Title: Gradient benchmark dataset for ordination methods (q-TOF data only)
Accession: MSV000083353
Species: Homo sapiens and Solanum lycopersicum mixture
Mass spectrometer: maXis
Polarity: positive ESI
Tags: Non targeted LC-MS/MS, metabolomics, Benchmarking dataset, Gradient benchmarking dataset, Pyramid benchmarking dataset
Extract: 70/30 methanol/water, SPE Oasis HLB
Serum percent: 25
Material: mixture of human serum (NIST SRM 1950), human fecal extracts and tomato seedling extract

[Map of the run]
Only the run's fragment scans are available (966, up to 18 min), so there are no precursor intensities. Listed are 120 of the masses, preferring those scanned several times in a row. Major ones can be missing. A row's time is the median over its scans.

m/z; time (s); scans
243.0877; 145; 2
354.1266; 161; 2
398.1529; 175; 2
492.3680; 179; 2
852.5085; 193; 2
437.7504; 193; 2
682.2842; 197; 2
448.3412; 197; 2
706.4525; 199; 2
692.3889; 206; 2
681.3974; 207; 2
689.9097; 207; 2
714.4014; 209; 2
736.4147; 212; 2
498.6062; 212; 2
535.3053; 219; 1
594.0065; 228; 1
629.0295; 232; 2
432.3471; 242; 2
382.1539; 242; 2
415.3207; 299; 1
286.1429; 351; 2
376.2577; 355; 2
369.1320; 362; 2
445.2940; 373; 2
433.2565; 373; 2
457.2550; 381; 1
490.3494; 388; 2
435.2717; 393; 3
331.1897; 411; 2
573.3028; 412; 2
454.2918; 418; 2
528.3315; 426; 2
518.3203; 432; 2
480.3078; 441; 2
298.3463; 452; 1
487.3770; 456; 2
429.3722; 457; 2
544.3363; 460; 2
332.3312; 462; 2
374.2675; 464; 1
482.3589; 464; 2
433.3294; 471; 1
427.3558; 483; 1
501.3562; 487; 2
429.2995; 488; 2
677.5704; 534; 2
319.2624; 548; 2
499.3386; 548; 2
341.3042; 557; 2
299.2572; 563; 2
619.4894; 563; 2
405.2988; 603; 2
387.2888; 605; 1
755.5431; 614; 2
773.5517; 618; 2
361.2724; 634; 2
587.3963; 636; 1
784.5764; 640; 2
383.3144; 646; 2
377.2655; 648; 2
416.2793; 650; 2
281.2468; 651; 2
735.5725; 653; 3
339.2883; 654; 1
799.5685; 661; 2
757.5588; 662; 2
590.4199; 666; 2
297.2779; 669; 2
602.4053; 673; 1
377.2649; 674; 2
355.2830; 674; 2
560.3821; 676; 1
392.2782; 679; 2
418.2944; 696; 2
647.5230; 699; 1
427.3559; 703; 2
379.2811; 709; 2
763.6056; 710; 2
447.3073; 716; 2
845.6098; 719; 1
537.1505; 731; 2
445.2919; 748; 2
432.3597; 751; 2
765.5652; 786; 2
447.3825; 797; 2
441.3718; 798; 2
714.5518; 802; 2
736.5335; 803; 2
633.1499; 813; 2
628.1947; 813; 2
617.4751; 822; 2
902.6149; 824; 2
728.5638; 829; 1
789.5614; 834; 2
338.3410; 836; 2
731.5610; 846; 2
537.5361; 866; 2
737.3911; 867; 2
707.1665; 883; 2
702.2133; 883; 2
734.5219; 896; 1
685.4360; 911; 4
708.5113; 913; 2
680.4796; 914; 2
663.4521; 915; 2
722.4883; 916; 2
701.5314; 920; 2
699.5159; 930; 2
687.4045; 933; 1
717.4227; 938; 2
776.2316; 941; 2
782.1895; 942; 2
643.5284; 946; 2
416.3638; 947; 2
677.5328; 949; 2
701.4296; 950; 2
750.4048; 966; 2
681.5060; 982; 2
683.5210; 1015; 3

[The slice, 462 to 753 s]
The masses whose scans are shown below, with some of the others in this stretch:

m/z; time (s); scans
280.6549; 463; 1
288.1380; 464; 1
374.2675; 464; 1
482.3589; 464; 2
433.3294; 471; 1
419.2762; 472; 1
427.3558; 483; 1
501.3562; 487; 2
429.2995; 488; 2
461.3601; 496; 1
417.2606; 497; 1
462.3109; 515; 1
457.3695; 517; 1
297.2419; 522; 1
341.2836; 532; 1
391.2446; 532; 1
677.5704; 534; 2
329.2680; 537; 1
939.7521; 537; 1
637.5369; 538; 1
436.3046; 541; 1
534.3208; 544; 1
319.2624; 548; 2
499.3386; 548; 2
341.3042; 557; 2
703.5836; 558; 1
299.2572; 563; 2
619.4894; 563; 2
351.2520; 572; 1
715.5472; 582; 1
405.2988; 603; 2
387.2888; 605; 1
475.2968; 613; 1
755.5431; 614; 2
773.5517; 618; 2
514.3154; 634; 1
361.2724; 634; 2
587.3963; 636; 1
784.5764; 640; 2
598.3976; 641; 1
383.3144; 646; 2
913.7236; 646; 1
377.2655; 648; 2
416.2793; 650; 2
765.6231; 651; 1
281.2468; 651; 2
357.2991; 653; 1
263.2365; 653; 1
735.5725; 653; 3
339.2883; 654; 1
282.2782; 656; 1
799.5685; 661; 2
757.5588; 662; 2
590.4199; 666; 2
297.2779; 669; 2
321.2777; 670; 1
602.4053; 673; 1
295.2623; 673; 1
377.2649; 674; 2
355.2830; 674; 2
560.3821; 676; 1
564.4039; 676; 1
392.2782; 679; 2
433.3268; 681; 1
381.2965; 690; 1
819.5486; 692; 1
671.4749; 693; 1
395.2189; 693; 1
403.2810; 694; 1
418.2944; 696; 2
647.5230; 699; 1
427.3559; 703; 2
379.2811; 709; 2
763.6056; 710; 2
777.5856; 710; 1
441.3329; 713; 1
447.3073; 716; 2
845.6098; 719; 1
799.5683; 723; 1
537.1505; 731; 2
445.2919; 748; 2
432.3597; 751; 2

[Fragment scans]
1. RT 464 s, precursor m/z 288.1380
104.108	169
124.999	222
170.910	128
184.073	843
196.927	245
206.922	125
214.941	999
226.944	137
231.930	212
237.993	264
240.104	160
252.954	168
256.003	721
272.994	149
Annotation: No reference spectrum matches. Formula: undetermined.

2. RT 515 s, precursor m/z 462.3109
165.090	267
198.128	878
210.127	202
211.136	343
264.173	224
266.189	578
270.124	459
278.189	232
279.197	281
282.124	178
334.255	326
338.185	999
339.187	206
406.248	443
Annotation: Fragment formulas: 338.185 C20H24N3O2+, 270.124 C15H16N3O2+, 266.189 C19H24N+, 198.128 C14H16N+. C29H39N3O2, [M+H]+: echinulin or an isomer (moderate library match). CC(C)=CCc1cc(CC=C(C)C)c2[nH]c(C(C)(C)C=C)c(CC3NC(=O)C(C)NC3=O)c2c1. Belongs to Organic acids and derivatives > Carboxylic acids and derivatives.

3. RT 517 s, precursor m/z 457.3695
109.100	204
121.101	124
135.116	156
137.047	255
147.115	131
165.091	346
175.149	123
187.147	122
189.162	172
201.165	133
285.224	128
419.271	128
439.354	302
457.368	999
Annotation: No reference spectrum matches. Formula: undetermined. Low-mass fragments fit 135.116 C10H15+, 121.101 C9H13+.

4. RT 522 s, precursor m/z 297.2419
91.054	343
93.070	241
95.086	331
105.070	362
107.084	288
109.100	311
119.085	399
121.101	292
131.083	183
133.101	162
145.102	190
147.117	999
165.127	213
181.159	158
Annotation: Fragment formulas: 147.117 C11H15+, 119.085 C9H11+, 109.100 C8H13+, 105.070 C8H9+, 95.086 C7H11+, 91.054 C7H7+. The ion is C18H33O3+. Estimated probability 1.00.

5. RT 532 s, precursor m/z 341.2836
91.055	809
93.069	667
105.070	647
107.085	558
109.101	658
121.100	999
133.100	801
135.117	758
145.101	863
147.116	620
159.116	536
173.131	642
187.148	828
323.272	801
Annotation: Fragment formulas: 145.101 C11H13+, 121.100 C9H13+. The ion is C24H37O+. Estimated probability 1.00. Likely class: Steroids and steroid derivatives.

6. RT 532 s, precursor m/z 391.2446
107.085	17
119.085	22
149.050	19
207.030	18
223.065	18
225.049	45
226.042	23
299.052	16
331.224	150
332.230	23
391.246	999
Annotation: Assigned product ions: 331.224 C19H32NaO3+, 119.085 C9H11+, 107.085 C8H11+. The ion is C21H36NaO5+. Estimated probability 0.95.

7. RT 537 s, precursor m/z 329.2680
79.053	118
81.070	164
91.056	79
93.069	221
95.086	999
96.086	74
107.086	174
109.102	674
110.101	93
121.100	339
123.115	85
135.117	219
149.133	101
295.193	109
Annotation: The ion is C19H37O4+. Another ion of the same compound would help confirm this. Estimated probability 0.95.

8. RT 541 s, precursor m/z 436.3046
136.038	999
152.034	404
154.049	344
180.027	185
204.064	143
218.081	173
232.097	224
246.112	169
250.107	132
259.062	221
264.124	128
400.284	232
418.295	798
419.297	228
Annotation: Fragment formulas: 418.295 C25H40NO4+, 154.049 C7H8NO3+, 152.034 C7H6NO3+, 136.038 C7H6NO2+. The ion is C25H42NO5+. Estimated probability 1.00. Likely class: Benzene and substituted derivatives.

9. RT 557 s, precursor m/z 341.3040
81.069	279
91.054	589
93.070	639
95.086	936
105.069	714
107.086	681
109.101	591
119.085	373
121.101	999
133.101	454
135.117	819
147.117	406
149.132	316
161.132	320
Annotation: Fragment formulas: 135.117 C10H15+, 121.101 C9H13+, 107.086 C8H11+, 105.069 C8H9+, 95.086 C7H11+, 93.070 C7H9+. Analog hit: heptadeca-6,16-diene-1,2,4-triol | C=CCCCCCCCCC=CCC(O)CC(O)CO | [M+H]+ | delta +56.0626 | +C4H8. Likely C21H40O3, observed as [M+H]+. The scaffold is a hypothesis.

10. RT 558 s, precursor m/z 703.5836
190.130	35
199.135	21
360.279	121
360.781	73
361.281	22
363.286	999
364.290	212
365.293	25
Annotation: Elutes with scan 9, and together they fit one molecule, C21H40O3, as [M+H]+ there and [2M+Na]+ here. So this ion is probably C42H80NaO6+.

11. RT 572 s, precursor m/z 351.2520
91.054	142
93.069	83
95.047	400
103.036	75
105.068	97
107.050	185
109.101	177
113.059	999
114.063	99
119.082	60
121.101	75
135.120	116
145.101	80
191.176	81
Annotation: Fragments: 113.059 C6H9O2+, 109.101 C8H13+, 93.069 C7H9+, 91.054 C7H7+. Ion formula probably C21H35O4+. Estimated probability 0.62.

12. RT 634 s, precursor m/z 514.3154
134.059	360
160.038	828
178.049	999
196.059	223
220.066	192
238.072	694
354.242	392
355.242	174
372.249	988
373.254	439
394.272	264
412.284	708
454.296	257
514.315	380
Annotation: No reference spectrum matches. Formula: undetermined. Mass differences fit C2H4O2 to 454.296.

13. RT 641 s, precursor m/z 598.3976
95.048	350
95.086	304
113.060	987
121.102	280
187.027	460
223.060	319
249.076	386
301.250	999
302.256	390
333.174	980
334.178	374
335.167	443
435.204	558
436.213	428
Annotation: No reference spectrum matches. Formula: undetermined. Low-mass fragments fit 113.060 C6H9O2+, 95.086 C7H11+.

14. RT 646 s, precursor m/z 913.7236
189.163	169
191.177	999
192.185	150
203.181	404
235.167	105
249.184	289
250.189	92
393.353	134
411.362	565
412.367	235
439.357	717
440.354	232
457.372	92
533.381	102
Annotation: Ion formula probably C60H97O6+. Another ion of the same compound would help confirm this. Estimated probability 0.79.

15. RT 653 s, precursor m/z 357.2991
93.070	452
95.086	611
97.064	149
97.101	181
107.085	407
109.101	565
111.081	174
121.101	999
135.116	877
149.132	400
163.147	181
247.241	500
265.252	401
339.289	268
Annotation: Assigned product ions: 135.116 C10H15+, 121.101 C9H13+, 95.086 C7H11+. Lipid MG 18:1 (C21H40O4, [M+H]+), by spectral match. (monoacylglycerol)

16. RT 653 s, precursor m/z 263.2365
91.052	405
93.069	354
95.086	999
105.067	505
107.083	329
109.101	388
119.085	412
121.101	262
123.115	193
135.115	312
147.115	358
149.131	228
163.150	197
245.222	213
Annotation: The ion is C18H31O+. Another ion of the same compound would help confirm this.

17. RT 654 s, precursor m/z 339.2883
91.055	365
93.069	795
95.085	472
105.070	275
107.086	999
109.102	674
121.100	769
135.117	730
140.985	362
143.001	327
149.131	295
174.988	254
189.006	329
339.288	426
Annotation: Comes out with scan 15, and together they fit one molecule, C21H40O4, as [M+H]+ there and [M+H-H2O]+ here. The ion is then C21H39O3+.

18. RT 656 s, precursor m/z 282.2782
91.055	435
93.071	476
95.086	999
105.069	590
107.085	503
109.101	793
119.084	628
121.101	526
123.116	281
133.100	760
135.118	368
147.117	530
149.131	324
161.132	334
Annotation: The ion is C18H36NO+. Estimated probability 0.95.

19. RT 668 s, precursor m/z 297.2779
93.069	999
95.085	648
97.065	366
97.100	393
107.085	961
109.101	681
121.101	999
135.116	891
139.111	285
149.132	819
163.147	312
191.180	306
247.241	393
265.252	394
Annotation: Assigned product ions: 121.101 C9H13+, 93.069 C7H9+. Ion C19H37O2+, likely [M+H]+ of C19H36O2; structure open. Estimated probability 0.80. Likely class: Fatty Acyls.

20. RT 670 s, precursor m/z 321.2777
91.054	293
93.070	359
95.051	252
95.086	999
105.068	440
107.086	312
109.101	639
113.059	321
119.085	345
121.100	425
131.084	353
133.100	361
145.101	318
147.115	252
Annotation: Assigned product ions: 121.100 C9H13+, 109.101 C8H13+, 95.086 C7H11+, 93.070 C7H9+. The ion is C21H37O2+. Estimated probability 1.00.

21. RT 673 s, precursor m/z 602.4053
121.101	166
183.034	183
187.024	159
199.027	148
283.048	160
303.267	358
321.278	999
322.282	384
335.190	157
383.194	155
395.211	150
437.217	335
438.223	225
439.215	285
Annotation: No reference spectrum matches. Formula: undetermined. Low-mass fragments fit 121.101 C9H13+.

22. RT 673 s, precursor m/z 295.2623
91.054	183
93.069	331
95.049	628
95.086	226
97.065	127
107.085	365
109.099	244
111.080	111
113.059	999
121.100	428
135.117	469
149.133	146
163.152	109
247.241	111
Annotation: Fragment formulas: 135.117 C10H15+, 113.059 C6H9O2+, 107.085 C8H11+, 95.049 C6H7O+. The ion is C19H35O2+. Estimated probability 1.00.

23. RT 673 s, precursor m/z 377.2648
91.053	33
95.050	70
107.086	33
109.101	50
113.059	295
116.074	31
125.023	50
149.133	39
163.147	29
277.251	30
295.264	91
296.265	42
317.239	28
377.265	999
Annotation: Ion C21H38NaO4+, likely [M+Na]+ of C21H38O4; structure open. A better scan would help confirm this. Estimated probability 0.85.

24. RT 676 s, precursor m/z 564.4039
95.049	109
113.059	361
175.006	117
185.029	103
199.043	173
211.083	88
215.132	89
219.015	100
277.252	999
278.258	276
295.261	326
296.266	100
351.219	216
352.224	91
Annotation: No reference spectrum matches. Formula: undetermined. Low-mass fragments fit 113.059 C6H9O2+, 95.049 C6H7O+.

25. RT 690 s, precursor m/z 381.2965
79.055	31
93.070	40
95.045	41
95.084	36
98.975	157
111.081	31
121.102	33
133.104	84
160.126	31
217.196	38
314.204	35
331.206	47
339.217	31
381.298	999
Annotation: The ion is C21H42NaO4+. Another ion of the same compound would help confirm this.

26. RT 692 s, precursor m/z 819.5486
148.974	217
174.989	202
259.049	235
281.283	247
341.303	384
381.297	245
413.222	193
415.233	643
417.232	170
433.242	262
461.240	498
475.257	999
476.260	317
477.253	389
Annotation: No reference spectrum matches. Formula: undetermined.

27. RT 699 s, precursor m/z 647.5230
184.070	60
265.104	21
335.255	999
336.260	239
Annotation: The ion is C38H72NaO6+. Estimated probability 0.94.

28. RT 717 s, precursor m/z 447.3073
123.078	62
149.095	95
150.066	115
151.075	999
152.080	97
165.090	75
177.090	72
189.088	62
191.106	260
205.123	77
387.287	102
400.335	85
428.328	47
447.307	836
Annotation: Ion formula probably C25H44NaO5+. Another ion of the same compound would help confirm this. Estimated probability 0.65.

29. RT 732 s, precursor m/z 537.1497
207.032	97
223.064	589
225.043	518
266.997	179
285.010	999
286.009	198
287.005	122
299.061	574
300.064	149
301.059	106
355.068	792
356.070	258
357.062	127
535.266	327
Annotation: Reads as siloxane background ion. Estimated probability 0.95.

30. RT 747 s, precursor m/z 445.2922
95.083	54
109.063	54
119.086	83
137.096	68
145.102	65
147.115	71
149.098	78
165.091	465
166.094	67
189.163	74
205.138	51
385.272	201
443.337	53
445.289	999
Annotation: Ion formula probably C25H42NaO5+. A better scan would help confirm this. Estimated probability 0.70.

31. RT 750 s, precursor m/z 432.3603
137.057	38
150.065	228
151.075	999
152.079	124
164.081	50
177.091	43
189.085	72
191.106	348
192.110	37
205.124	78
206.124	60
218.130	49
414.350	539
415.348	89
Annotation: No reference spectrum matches. Candidate ion formulas, none certain: C24H51NO3P+ 0.12. Mass differences fit H2O to 414.350.

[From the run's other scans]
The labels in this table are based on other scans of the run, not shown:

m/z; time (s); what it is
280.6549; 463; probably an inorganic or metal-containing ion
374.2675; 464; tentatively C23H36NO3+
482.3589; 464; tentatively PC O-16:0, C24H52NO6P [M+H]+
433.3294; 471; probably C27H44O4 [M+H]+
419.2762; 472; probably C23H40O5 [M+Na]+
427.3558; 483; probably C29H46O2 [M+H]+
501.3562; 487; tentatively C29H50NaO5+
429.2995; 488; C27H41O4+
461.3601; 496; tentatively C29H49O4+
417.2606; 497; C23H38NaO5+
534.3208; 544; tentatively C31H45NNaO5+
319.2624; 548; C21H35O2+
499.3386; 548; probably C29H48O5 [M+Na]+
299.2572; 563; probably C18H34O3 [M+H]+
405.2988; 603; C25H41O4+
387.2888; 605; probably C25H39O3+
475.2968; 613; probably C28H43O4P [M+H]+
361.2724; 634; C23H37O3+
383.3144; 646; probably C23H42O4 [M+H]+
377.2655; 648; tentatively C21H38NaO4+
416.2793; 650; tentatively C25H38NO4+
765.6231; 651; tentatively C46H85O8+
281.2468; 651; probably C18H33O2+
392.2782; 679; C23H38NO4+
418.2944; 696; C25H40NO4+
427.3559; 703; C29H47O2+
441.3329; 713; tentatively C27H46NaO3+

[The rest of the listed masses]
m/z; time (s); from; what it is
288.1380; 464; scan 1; no label
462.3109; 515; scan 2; tentatively echinulin or an isomer, C29H39N3O2 [M+H]+
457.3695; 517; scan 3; no label
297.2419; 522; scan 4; C18H33O3+
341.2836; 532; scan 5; C24H37O+
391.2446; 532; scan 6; C21H36NaO5+
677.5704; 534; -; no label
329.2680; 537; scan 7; probably C19H37O4+
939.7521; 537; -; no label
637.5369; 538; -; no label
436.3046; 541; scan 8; C25H42NO5+
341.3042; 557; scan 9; probably C21H40O3 [M+H]+
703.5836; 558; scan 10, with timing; probably [2M+Na]+ of the molecule that gives 341.3042 (C21H40O3)
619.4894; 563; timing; probably [2M+Na]+ of the molecule that gives 299.2572 (C18H34O3)
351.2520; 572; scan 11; tentatively C21H35O4+
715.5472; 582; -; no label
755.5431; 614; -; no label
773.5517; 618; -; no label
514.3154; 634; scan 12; no label
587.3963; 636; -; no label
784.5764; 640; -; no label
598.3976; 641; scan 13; no label
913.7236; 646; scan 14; tentatively C60H97O6+
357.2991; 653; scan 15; putatively MG 18:1, C21H40O4 [M+H]+
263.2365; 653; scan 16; probably C18H31O+
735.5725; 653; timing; probably [2M+Na]+ of the molecule that gives 357.2991 (putatively MG 18:1)
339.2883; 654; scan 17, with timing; probably [M+H-H2O]+ of the molecule that gives 357.2991 (putatively MG 18:1)
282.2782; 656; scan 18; C18H36NO+
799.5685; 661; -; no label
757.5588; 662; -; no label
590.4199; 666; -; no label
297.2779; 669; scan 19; probably C19H36O2 [M+H]+
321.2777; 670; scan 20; C21H37O2+
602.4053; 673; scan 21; no label
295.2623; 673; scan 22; C19H35O2+
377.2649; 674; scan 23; probably C21H38O4 [M+Na]+
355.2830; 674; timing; probably [M+H]+ of the molecule that gives 377.2649 (C21H38O4)
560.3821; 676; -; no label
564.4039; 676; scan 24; no label
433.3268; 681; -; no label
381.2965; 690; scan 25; probably C21H42NaO4+
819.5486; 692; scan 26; no label
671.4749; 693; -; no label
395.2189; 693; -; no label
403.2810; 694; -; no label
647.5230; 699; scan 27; C38H72NaO6+
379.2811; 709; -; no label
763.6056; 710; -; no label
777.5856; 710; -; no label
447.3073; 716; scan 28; tentatively C25H44NaO5+
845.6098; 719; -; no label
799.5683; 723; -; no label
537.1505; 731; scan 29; probably a siloxane background ion
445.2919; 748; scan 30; tentatively C25H42NaO5+
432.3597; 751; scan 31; no label

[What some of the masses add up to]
- At 557 s, 2 masses probably come from one molecule, C21H40O3: 341.3042 [M+H]+ and 703.5836 [2M+Na]+.
- At 563 s, 2 masses probably come from one molecule, C18H34O3: 299.2572 [M+H]+ and 619.4894 [2M+Na]+.
- At 653 s, 3 masses probably come from one molecule, putatively MG 18:1 (C21H40O4): 357.2991 [M+H]+, 339.2883 [M+H-H2O]+ and 735.5725 [2M+Na]+.
- At 674 s, 2 masses probably come from one molecule, C21H38O4: 377.2649 [M+Na]+ and 355.2830 [M+H]+.